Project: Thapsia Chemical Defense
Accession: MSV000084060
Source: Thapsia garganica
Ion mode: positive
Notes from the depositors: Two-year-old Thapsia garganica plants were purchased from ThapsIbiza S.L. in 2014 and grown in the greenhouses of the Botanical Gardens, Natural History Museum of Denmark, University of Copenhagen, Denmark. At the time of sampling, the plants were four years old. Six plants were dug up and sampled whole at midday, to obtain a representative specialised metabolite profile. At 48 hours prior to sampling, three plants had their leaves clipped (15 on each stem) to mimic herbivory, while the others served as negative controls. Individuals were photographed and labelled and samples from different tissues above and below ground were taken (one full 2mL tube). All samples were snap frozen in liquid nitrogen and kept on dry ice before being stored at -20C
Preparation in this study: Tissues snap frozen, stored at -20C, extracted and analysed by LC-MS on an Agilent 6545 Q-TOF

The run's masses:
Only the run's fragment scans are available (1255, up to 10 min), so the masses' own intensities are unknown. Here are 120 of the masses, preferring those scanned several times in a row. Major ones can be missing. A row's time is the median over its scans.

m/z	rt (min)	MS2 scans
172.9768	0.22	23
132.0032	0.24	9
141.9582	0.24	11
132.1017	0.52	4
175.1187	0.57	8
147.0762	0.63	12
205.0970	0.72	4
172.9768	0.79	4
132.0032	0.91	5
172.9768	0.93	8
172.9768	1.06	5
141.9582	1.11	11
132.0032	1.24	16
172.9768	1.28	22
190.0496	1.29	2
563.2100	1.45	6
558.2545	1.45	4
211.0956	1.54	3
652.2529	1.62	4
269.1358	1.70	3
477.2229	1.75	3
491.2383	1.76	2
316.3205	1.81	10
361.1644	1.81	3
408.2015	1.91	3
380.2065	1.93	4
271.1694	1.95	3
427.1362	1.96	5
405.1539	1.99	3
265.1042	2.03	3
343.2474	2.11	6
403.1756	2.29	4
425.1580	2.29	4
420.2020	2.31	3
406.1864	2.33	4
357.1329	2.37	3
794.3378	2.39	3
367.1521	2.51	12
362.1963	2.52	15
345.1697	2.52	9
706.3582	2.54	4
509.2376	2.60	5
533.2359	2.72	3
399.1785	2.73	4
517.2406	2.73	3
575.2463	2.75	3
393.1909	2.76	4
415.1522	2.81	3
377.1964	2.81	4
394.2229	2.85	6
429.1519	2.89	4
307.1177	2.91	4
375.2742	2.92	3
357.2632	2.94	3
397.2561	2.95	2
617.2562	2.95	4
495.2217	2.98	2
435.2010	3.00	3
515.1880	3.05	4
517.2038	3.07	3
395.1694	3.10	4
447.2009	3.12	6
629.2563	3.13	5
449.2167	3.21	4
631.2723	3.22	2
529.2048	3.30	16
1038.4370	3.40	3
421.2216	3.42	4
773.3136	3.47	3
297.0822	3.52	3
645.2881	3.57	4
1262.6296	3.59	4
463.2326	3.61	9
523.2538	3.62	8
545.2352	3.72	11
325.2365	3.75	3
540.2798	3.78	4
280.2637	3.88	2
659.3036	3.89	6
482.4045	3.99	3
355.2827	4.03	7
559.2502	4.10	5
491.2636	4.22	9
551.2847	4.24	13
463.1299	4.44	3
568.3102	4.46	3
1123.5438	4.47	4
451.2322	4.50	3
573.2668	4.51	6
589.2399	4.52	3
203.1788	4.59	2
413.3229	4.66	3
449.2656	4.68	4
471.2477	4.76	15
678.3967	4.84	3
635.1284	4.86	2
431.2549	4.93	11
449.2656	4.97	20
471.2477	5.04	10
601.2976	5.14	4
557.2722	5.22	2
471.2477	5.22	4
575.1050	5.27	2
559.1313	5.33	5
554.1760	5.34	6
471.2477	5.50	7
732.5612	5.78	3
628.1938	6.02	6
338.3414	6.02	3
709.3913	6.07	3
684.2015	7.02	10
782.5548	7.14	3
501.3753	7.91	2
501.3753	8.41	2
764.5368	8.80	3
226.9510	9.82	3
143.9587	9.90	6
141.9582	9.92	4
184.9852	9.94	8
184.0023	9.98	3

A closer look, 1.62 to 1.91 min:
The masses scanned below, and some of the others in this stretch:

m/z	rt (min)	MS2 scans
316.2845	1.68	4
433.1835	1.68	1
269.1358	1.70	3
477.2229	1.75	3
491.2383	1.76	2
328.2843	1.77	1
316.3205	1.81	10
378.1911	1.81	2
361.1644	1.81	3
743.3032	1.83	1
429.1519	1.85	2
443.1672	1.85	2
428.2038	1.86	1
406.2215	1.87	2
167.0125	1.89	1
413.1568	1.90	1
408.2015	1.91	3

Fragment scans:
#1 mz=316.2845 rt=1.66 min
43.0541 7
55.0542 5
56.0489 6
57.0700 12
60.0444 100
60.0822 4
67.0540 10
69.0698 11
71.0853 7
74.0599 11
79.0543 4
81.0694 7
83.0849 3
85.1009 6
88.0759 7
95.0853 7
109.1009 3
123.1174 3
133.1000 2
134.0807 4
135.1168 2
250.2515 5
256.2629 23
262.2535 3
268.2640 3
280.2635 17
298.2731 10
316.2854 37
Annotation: Ion C18H38NO3+, likely [M+H]+ of C18H37NO3; structure open. Confidence 0.80.
Peaks:
- m/z 316.2854 C18H38NO3+ precursor
- m/z 298.2731 C18H36NO2+ (loss of H2O)
- m/z 280.2635 C18H34NO+ (loss of 2 H2O)
- m/z 256.2629 C16H34NO+ (loss of C2H4O2)
- m/z 250.2515 C17H32N+
- m/z 134.0807 C5H12NO3+
- m/z 95.0853 C7H11+
- m/z 88.0759 C4H10NO+
- m/z 85.1009 C6H13+
- m/z 81.0694 C6H9+
- m/z 74.0599 C3H8NO+
- m/z 71.0853 C5H11+
- m/z 69.0698 C5H9+
- m/z 67.0540 C5H7+
- m/z 60.0444 C2H6NO+
- m/z 57.0700 C4H9+
- m/z 56.0489 C3H6N+
- m/z 55.0542 C4H7+
- m/z 43.0541 C3H7+

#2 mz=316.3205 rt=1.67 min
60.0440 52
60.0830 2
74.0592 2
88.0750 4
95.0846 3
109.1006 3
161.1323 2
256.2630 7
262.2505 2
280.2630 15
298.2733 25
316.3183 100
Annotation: Ion C19H42NO2+, likely [M+H]+ of C19H41NO2; structure open. Confidence 0.74.
Peaks:
- m/z 316.3183 C19H42NO2+ precursor
- m/z 256.2630 C16H34NO+ (loss of C3H8O)
- m/z 109.1006 C8H13+
- m/z 95.0846 C7H11+
- m/z 88.0750 C4H10NO+
- m/z 74.0592 C3H8NO+
- m/z 60.0440 C2H6NO+

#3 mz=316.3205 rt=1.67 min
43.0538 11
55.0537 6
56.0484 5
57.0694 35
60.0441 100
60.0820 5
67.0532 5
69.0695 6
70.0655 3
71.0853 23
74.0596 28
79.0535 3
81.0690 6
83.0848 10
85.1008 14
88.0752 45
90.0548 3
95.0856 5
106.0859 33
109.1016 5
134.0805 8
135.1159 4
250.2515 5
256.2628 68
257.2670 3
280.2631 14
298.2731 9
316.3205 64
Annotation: Ion C19H42NO2+, likely [M+H]+ of C19H41NO2; structure open. Confidence 0.83. Likely class: Organonitrogen compounds.
Peaks:
- m/z 316.3205 C19H42NO2+ precursor
- m/z 256.2628 C16H34NO+ (loss of C3H8O)
- m/z 250.2515 C17H32N+
- m/z 109.1016 C8H13+
- m/z 106.0859 C4H12NO2+
- m/z 95.0856 C7H11+
- m/z 88.0752 C4H10NO+
- m/z 85.1008 C6H13+
- m/z 83.0848 C6H11+
- m/z 81.0690 C6H9+
- m/z 74.0596 C3H8NO+
- m/z 71.0853 C5H11+
- m/z 69.0695 C5H9+
- m/z 67.0532 C5H7+
- m/z 60.0441 C2H6NO+
- m/z 57.0694 C4H9+
- m/z 56.0484 C3H6N+
- m/z 55.0537 C4H7+
- m/z 43.0538 C3H7+

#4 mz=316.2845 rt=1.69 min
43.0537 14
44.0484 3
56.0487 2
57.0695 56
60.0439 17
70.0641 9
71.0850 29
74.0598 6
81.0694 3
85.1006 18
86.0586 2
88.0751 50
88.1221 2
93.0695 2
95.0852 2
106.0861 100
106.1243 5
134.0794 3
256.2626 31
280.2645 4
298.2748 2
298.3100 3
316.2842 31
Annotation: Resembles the [M+H]+ spectrum of Thr-C14:0 (CCCCCCCCCCCCCC(=O)NC(C(=O)O)C(C)O, m/z 330.2639); the precursor differs by +H2 -O. Ion C18H38NO3+, neutral C18H37NO3. The formula is firmer than the structure.
Peaks:
- m/z 316.2842 C18H38NO3+ precursor
- m/z 298.2748 C18H36NO2+ (loss of H2O)
- m/z 106.0861 C4H12NO2+
- m/z 95.0852 C7H11+
- m/z 88.0751 C4H10NO+
- m/z 85.1006 C6H13+
- m/z 81.0694 C6H9+
- m/z 74.0598 C3H8NO+
- m/z 71.0850 C5H11+
- m/z 70.0641 C4H8N+
- m/z 60.0439 C2H6NO+
- m/z 57.0695 C4H9+
- m/z 56.0487 C3H6N+

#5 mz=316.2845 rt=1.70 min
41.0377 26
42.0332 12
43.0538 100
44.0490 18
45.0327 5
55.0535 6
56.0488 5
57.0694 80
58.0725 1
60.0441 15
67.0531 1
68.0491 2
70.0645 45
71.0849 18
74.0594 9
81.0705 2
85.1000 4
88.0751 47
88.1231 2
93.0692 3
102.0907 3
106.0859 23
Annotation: Ion C18H38NO3+, likely [M+H]+ of C18H37NO3; structure open. Confidence 0.77.
Peaks:
- m/z 106.0859 C4H12NO2+
- m/z 88.0751 C4H10NO+
- m/z 85.1000 C6H13+
- m/z 74.0594 C3H8NO+
- m/z 71.0849 C5H11+
- m/z 70.0645 C4H8N+
- m/z 60.0441 C2H6NO+
- m/z 57.0694 C4H9+
- m/z 56.0488 C3H6N+
- m/z 55.0535 C4H7+
- m/z 45.0327 C2H5O+
- m/z 44.0490 C2H6N+
- m/z 43.0538 C3H7+
- m/z 42.0332 C2H4N+
- m/z 41.0377 C3H5+

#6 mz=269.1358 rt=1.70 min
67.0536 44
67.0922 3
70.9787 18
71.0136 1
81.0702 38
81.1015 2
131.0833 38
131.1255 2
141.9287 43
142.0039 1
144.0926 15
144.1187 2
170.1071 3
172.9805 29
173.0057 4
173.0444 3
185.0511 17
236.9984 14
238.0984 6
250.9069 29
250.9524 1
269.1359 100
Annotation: Low-mass fragments fit 81.0702 C6H9+, 67.0536 C5H7+. No confident formula. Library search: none.

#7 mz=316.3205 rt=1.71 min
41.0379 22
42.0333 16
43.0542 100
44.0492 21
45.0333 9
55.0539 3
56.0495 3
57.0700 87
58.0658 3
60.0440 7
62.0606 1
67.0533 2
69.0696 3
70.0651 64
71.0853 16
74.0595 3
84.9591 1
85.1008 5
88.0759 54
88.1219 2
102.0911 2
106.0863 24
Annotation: Ion C19H42NO2+, likely [M+H]+ of C19H41NO2; structure open. Confidence 0.94. Likely class: Organonitrogen compounds.
Peaks:
- m/z 106.0863 C4H12NO2+
- m/z 88.0759 C4H10NO+
- m/z 85.1008 C6H13+
- m/z 71.0853 C5H11+
- m/z 70.0651 C4H8N+
- m/z 60.0440 C2H6NO+
- m/z 57.0700 C4H9+
- m/z 45.0333 C2H5O+
- m/z 44.0492 C2H6N+
- m/z 43.0542 C3H7+
- m/z 42.0333 C2H4N+
- m/z 41.0379 C3H5+
Possible structures for C19H41NO2 [M+H]+ (probability):
- 0.44 2-[2-hydroxyethyl(pentadecyl)amino]ethanol, CCCCCCCCCCCCCCCN(CCO)CCO
- 0.04 2-[2-hydroxyethyl(13-methyltetradecyl)amino]ethanol, CC(C)CCCCCCCCCCCCN(CCO)CCO
- 0.52 other

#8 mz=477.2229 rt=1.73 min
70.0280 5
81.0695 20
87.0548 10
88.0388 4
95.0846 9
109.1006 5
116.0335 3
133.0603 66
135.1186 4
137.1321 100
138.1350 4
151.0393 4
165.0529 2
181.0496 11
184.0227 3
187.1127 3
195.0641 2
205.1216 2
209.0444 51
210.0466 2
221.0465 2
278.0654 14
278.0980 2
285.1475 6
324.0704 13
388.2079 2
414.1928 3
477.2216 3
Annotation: Ion C24H33N2O8+, likely [M+H]+ of C24H32N2O8; structure open. A better scan would help confirm this. Confidence 0.72.
Peaks:
- m/z 477.2216 C24H33N2O8+ precursor
- m/z 324.0704 C14H14NO8+
- m/z 285.1475 C18H21O3+
- m/z 278.0654 C13H12NO6+
- m/z 209.0444 C10H9O5+
- m/z 181.0496 C9H9O4+
- m/z 151.0393 C8H7O3+
- m/z 137.1321 C10H17+
- m/z 133.0603 C4H9N2O3+
- m/z 109.1006 C8H13+
- m/z 95.0846 C7H11+
- m/z 88.0388 C3H6NO2+
- m/z 87.0548 C3H7N2O+
- m/z 81.0695 C6H9+
- m/z 70.0280 C3H4NO+

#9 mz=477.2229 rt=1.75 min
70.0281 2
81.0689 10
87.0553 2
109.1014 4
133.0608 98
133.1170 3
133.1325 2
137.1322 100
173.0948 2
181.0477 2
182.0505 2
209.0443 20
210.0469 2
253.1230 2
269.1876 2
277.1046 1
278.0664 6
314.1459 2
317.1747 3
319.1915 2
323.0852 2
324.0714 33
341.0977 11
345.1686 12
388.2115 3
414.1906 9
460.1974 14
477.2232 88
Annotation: Ion C24H33N2O8+, likely [M+H]+ of C24H32N2O8; structure open. A better scan would help confirm this. Confidence 0.76.
Peaks:
- m/z 477.2232 C24H33N2O8+ precursor
- m/z 460.1974 C24H30NO8+ (loss of NH3)
- m/z 414.1906 C23H28NO6+ (loss of CH5NO2)
- m/z 345.1686 C20H25O5+
- m/z 341.0977 C14H17N2O8+
- m/z 324.0714 C14H14NO8+
- m/z 278.0664 C13H12NO6+
- m/z 209.0443 C10H9O5+
- m/z 137.1322 C10H17+
- m/z 133.0608 C4H9N2O3+
- m/z 109.1014 C8H13+
- m/z 81.0689 C6H9+

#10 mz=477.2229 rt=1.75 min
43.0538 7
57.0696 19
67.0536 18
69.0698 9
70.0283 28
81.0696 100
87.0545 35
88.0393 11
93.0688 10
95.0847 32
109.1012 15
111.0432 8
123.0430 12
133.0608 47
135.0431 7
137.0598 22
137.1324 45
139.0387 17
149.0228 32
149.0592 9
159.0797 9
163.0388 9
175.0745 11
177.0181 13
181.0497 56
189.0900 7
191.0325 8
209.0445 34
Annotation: Ion C24H33N2O8+, likely [M+H]+ of C24H32N2O8; structure open. Confidence 0.85. Likely class: Carboxylic acids and derivatives.
Peaks:
- m/z 209.0445 C10H9O5+
- m/z 191.0325 C10H7O4+
- m/z 189.0900 C12H13O2+
- m/z 181.0497 C9H9O4+
- m/z 177.0181 C9H5O4+
- m/z 175.0745 C11H11O2+
- m/z 163.0388 C9H7O3+
- m/z 159.0797 C11H11O+
- m/z 149.0592 C9H9O2+
- m/z 149.0228 C8H5O3+
- m/z 139.0387 C7H7O3+
- m/z 137.1324 C10H17+
- m/z 137.0598 C8H9O2+
- m/z 135.0431 C8H7O2+
- m/z 133.0608 C4H9N2O3+
- m/z 123.0430 C7H7O2+
- m/z 111.0432 C6H7O2+
- m/z 109.1012 C8H13+
- m/z 95.0847 C7H11+
- m/z 93.0688 C7H9+
- m/z 88.0393 C3H6NO2+
- m/z 87.0545 C3H7N2O+
- m/z 81.0696 C6H9+
- m/z 70.0283 C3H4NO+
- m/z 69.0698 C5H9+
- m/z 67.0536 C5H7+
- m/z 57.0696 C4H9+
- m/z 43.0538 C3H7+

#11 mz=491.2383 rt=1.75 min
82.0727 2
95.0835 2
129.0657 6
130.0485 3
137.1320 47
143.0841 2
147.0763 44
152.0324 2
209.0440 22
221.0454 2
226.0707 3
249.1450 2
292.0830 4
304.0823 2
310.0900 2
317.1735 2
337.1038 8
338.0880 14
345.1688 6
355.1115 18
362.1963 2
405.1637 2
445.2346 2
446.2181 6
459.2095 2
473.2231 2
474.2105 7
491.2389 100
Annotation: Best ion formula, uncertain: C25H35N2O8+. Confidence 0.89. Likely class: Carboxylic acids and derivatives.
Peaks:
- m/z 491.2389 C25H35N2O8+ precursor
- m/z 474.2105 C25H32NO8+ (loss of NH3)
- m/z 446.2181 C24H32NO7+ (loss of CH3NO)
- m/z 355.1115 C15H19N2O8+
- m/z 345.1688 C20H25O5+
- m/z 338.0880 C15H16NO8+
- m/z 337.1038 C15H17N2O7+
- m/z 310.0900 C14H16NO7+
- m/z 226.0707 C10H12NO5+
- m/z 209.0440 C10H9O5+
- m/z 147.0763 C5H11N2O3+
- m/z 137.1320 C10H17+
- m/z 130.0485 C5H8NO3+
- m/z 129.0657 C5H9N2O2+

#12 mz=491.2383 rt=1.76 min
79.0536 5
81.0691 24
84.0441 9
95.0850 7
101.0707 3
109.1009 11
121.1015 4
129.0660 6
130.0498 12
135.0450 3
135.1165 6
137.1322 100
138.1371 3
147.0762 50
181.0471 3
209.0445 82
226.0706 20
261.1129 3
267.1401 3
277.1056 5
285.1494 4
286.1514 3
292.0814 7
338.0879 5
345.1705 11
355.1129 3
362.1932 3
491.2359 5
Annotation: Best ion formula, uncertain: C25H35N2O8+. A better scan would help confirm this. Confidence 0.87.
Peaks:
- m/z 491.2359 C25H35N2O8+ precursor
- m/z 345.1705 C20H25O5+
- m/z 338.0879 C15H16NO8+
- m/z 292.0814 C14H14NO6+
- m/z 285.1494 C18H21O3+
- m/z 277.1056 C15H17O5+
- m/z 226.0706 C10H12NO5+
- m/z 209.0445 C10H9O5+
- m/z 147.0762 C5H11N2O3+
- m/z 137.1322 C10H17+
- m/z 135.1165 C10H15+
- m/z 130.0498 C5H8NO3+
- m/z 129.0660 C5H9N2O2+
- m/z 121.1015 C9H13+
- m/z 109.1009 C8H13+
- m/z 95.0850 C7H11+
- m/z 84.0441 C4H6NO+
- m/z 81.0691 C6H9+
- m/z 79.0536 C6H7+

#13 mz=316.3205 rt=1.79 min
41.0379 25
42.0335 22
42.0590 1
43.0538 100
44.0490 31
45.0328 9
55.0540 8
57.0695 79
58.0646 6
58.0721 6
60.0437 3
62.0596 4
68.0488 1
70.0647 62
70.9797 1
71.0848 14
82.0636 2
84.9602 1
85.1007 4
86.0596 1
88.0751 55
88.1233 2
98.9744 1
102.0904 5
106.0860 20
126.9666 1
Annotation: Ion C19H42NO2+, likely [M+H]+ of C19H41NO2; structure open. Confidence 0.94. Likely class: Organonitrogen compounds.
Peaks:
- m/z 106.0860 C4H12NO2+
- m/z 102.0904 C5H12NO+
- m/z 88.0751 C4H10NO+
- m/z 85.1007 C6H13+
- m/z 71.0848 C5H11+
- m/z 70.0647 C4H8N+
- m/z 62.0596 C2H8NO+
- m/z 58.0646 C3H8N+
- m/z 57.0695 C4H9+
- m/z 55.0540 C4H7+
- m/z 45.0328 C2H5O+
- m/z 44.0490 C2H6N+
- m/z 43.0538 C3H7+
- m/z 42.0335 C2H4N+
- m/z 41.0379 C3H5+
Possible structures for C19H41NO2 [M+H]+ (probability):
- 0.44 2-[2-hydroxyethyl(pentadecyl)amino]ethanol, CCCCCCCCCCCCCCCN(CCO)CCO
- 0.04 2-[2-hydroxyethyl(13-methyltetradecyl)amino]ethanol, CC(C)CCCCCCCCCCCCN(CCO)CCO
- 0.52 other

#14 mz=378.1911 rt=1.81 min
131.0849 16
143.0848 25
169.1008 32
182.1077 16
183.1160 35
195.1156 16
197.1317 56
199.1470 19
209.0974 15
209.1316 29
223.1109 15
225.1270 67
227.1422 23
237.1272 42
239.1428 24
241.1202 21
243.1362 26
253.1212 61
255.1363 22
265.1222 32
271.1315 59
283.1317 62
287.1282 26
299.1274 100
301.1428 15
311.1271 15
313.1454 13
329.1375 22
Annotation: Ion C20H28NO6+, likely [M+NH4]+ of C20H24O6; structure open. Confidence 0.96.
Peaks:
- m/z 329.1375 C19H21O5+
- m/z 311.1271 C19H19O4+
- m/z 301.1428 C18H21O4+ (loss of C2H7NO2)
- m/z 299.1274 C18H19O4+
- m/z 287.1282 C17H19O4+ (loss of C3H9NO2)
- m/z 283.1317 C18H19O3+
- m/z 271.1315 C17H19O3+
- m/z 265.1222 C18H17O2+
- m/z 255.1363 C17H19O2+
- m/z 253.1212 C17H17O2+
- m/z 243.1362 C16H19O2+
- m/z 241.1202 C16H17O2+
- m/z 239.1428 C17H19O+
- m/z 237.1272 C17H17O+
- m/z 227.1422 C16H19O+
- m/z 225.1270 C16H17O+
- m/z 209.1316 C16H17+
- m/z 199.1470 C15H19+
- m/z 197.1317 C15H17+
- m/z 195.1156 C15H15+
- m/z 183.1160 C14H15+
- m/z 182.1077 C14H14+•
- m/z 169.1008 C13H13+
- m/z 143.0848 C11H11+
- m/z 131.0849 C10H11+

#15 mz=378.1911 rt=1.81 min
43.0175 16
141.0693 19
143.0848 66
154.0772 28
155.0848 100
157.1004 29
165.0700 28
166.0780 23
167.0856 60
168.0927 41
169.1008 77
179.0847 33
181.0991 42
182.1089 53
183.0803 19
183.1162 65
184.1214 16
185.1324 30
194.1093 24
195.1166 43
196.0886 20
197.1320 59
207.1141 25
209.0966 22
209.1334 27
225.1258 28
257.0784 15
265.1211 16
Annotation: Ion C20H28NO6+, likely [M+NH4]+ of C20H24O6; structure open. Confidence 0.83.
Peaks:
- m/z 265.1211 C18H17O2+
- m/z 225.1258 C16H17O+
- m/z 197.1320 C15H17+
- m/z 196.0886 C14H12O+•
- m/z 195.1166 C15H15+
- m/z 194.1093 C15H14+•
- m/z 185.1324 C14H17+
- m/z 183.1162 C14H15+
- m/z 183.0803 C13H11O+
- m/z 182.1089 C14H14+•
- m/z 179.0847 C14H11+
- m/z 169.1008 C13H13+
- m/z 168.0927 C13H12+•
- m/z 167.0856 C13H11+
- m/z 166.0780 C13H10+•
- m/z 165.0700 C13H9+
- m/z 157.1004 C12H13+
- m/z 155.0848 C12H11+
- m/z 154.0772 C12H10+•
- m/z 143.0848 C11H11+
- m/z 141.0693 C11H9+
- m/z 43.0175 C2H3O+

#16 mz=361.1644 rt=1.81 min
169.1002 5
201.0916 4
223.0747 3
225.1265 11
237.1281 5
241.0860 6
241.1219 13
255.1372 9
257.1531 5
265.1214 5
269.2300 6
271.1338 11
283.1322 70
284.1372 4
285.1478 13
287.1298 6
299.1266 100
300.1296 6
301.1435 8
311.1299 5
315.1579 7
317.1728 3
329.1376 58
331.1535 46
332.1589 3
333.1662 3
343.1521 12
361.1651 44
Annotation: Appears at about the same time as scan 14, and together they fit one molecule, C20H24O6, as [M+NH4]+ there and [M+H]+ here. The ion is then C20H25O6+.
Peaks:
- m/z 361.1651 C20H25O6+ precursor
- m/z 343.1521 C20H23O5+ (loss of H2O)
- m/z 331.1535 C19H23O5+ (loss of CH2O)
- m/z 329.1376 C19H21O5+ (loss of CH4O)
- m/z 315.1579 C19H23O4+ (loss of CH2O2)
- m/z 301.1435 C18H21O4+ (loss of C2H4O2)
- m/z 299.1266 C18H19O4+ (loss of C2H6O2)
- m/z 285.1478 C18H21O3+ (loss of C2H4O3)
- m/z 283.1322 C18H19O3+ (loss of C2H6O3)
- m/z 271.1338 C17H19O3+ (loss of C3H6O3)
- m/z 265.1214 C18H17O2+
- m/z 257.1531 C17H21O2+
- m/z 255.1372 C17H19O2+
- m/z 241.1219 C16H17O2+
- m/z 241.0860 C15H13O3+
- m/z 237.1281 C17H17O+
- m/z 225.1265 C16H17O+
- m/z 169.1002 C13H13+

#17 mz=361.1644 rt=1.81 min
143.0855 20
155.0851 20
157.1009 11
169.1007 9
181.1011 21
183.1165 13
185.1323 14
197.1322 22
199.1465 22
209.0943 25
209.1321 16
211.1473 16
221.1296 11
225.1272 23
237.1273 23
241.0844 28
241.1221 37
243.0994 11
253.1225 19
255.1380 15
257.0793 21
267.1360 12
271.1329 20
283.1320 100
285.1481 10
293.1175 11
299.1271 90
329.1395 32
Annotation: Elutes with scan 14, and the two masses fit one molecule, C20H24O6, as [M+NH4]+ there and [M+H]+ here. The ion is then C20H25O6+.
Peaks:
- m/z 329.1395 C19H21O5+ (loss of CH4O)
- m/z 299.1271 C18H19O4+ (loss of C2H6O2)
- m/z 293.1175 C19H17O3+
- m/z 285.1481 C18H21O3+ (loss of C2H4O3)
- m/z 283.1320 C18H19O3+ (loss of C2H6O3)
- m/z 271.1329 C17H19O3+ (loss of C3H6O3)
- m/z 267.1360 C18H19O2+ (loss of C2H6O4)
- m/z 257.0793 C15H13O4+
- m/z 255.1380 C17H19O2+
- m/z 253.1225 C17H17O2+
- m/z 243.0994 C15H15O3+
- m/z 241.1221 C16H17O2+
- m/z 241.0844 C15H13O3+
- m/z 237.1273 C17H17O+
- m/z 225.1272 C16H17O+
- m/z 211.1473 C16H19+
- m/z 209.1321 C16H17+
- m/z 209.0943 C15H13O+
- m/z 199.1465 C15H19+
- m/z 197.1322 C15H17+
- m/z 185.1323 C14H17+
- m/z 183.1165 C14H15+
- m/z 181.1011 C14H13+
- m/z 169.1007 C13H13+
- m/z 157.1009 C12H13+
- m/z 155.0851 C12H11+
- m/z 143.0855 C11H11+

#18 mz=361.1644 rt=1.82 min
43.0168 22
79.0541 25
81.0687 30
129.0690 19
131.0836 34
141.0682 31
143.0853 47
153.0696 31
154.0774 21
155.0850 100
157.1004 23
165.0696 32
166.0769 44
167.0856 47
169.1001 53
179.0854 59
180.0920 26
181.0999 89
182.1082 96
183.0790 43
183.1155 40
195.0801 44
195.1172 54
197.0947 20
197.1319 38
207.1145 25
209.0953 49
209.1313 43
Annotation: Comes out with scan 14, and the two masses fit one molecule, C20H24O6, as [M+NH4]+ there and [M+H]+ here. That would make the ion C20H25O6+.
Peaks:
- m/z 209.1313 C16H17+
- m/z 209.0953 C15H13O+
- m/z 197.1319 C15H17+
- m/z 197.0947 C14H13O+
- m/z 195.1172 C15H15+
- m/z 195.0801 C14H11O+
- m/z 183.1155 C14H15+
- m/z 183.0790 C13H11O+
- m/z 182.1082 C14H14+•
- m/z 181.0999 C14H13+
- m/z 180.0920 C14H12+•
- m/z 179.0854 C14H11+
- m/z 169.1001 C13H13+
- m/z 167.0856 C13H11+
- m/z 166.0769 C13H10+•
- m/z 165.0696 C13H9+
- m/z 157.1004 C12H13+
- m/z 155.0850 C12H11+
- m/z 154.0774 C12H10+•
- m/z 153.0696 C12H9+
- m/z 143.0853 C11H11+
- m/z 141.0682 C11H9+
- m/z 129.0690 C10H9+
- m/z 81.0687 C6H9+
- m/z 79.0541 C6H7+
- m/z 43.0168 C2H3O+

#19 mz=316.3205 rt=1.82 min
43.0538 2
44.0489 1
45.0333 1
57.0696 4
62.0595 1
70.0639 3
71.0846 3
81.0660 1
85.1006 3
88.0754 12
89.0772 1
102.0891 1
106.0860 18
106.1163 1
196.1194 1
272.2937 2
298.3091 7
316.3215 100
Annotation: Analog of Lauryldiethanolamine (CCCCCCCCCCCCN(CCO)CCO); mass difference +42.0470, +C3H6. Formula C19H41NO2, [M+H]+. Treat the relationship as a lead only.
Peaks:
- m/z 316.3215 C19H42NO2+ precursor
- m/z 298.3091 C19H40NO+ (loss of H2O)
- m/z 272.2937 C17H38NO+ (loss of C2H4O)
- m/z 106.0860 C4H12NO2+
- m/z 88.0754 C4H10NO+
- m/z 85.1006 C6H13+
- m/z 71.0846 C5H11+
- m/z 70.0639 C4H8N+
- m/z 62.0595 C2H8NO+
- m/z 57.0696 C4H9+

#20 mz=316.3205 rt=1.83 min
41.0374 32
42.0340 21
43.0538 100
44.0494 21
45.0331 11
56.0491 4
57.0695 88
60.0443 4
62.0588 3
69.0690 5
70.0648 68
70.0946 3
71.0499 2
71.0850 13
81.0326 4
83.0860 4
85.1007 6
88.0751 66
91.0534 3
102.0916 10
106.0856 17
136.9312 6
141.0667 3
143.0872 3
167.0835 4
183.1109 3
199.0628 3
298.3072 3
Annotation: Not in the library, but it fragments like 2,2'-(Tetradecylimino)diethanol (CCCCCCCCCCCCCCN(CCO)CCO) offset by +14.0157 = +CH2. That gives C19H41NO2 ([M+H]+). Probably one more CH2 (methylated form or homolog); the site is not known.
Peaks:
- m/z 106.0856 C4H12NO2+
- m/z 102.0916 C5H12NO+
- m/z 88.0751 C4H10NO+
- m/z 85.1007 C6H13+
- m/z 83.0860 C6H11+
- m/z 71.0850 C5H11+
- m/z 70.0648 C4H8N+
- m/z 69.0690 C5H9+
- m/z 62.0588 C2H8NO+
- m/z 60.0443 C2H6NO+
- m/z 57.0695 C4H9+
- m/z 56.0491 C3H6N+
- m/z 45.0331 C2H5O+
- m/z 44.0494 C2H6N+
- m/z 43.0538 C3H7+
- m/z 42.0340 C2H4N+
- m/z 41.0374 C3H5+

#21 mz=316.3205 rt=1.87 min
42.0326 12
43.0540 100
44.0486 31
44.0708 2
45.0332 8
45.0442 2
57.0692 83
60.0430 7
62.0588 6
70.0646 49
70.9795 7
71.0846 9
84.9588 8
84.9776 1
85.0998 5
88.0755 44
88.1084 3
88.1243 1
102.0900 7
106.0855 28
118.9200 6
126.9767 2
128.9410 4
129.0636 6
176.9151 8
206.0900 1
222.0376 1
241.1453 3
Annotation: Ion C19H42NO2+, likely [M+H]+ of C19H41NO2; structure open. Confidence 0.93. Likely class: Organonitrogen compounds.
Peaks:
- m/z 106.0855 C4H12NO2+
- m/z 102.0900 C5H12NO+
- m/z 88.0755 C4H10NO+
- m/z 85.0998 C6H13+
- m/z 71.0846 C5H11+
- m/z 70.0646 C4H8N+
- m/z 62.0588 C2H8NO+
- m/z 57.0692 C4H9+
- m/z 45.0332 C2H5O+
- m/z 44.0486 C2H6N+
- m/z 43.0540 C3H7+
- m/z 42.0326 C2H4N+
Possible structures for C19H41NO2 [M+H]+ (probability):
- 0.44 2-[2-hydroxyethyl(pentadecyl)amino]ethanol, CCCCCCCCCCCCCCCN(CCO)CCO
- 0.04 2-[2-hydroxyethyl(13-methyltetradecyl)amino]ethanol, CC(C)CCCCCCCCCCCCN(CCO)CCO
- 0.52 other

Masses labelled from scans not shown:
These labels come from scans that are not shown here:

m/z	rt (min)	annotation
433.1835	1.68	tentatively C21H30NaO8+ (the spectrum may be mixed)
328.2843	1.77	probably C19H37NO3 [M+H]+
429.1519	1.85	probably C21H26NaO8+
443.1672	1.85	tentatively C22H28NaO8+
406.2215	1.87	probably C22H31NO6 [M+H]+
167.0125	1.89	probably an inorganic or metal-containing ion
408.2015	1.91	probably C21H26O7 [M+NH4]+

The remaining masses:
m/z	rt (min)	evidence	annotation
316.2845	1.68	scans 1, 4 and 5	probably C18H37NO3 [M+H]+
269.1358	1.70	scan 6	unassigned
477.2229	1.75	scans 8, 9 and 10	probably C24H32N2O8 [M+H]+
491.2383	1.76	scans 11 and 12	tentatively C25H35N2O8+
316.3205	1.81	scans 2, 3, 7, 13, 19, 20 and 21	probably C19H41NO2 [M+H]+
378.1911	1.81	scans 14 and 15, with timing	probably [M+NH4]+ of the molecule that gives 361.1644 (C20H24O6)
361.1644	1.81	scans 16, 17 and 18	probably C20H24O6 [M+H]+
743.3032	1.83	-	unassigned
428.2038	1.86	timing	probably [M+Na]+ of the molecule that gives 406.2215 (C22H31NO6)
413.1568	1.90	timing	probably [M+Na]+ of the molecule that gives 408.2015 (C21H26O7)

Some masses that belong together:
- At 1.81 min, 2 masses probably come from one molecule, C20H24O6: 361.1644 [M+H]+ and 378.1911 [M+NH4]+.
- At 1.87 min, 2 masses probably come from one molecule, C22H31NO6: 406.2215 [M+H]+ and 428.2038 [M+Na]+.
- At 1.91 min, 2 masses probably come from one molecule, C21H26O7: 408.2015 [M+NH4]+ and 413.1568 [M+Na]+.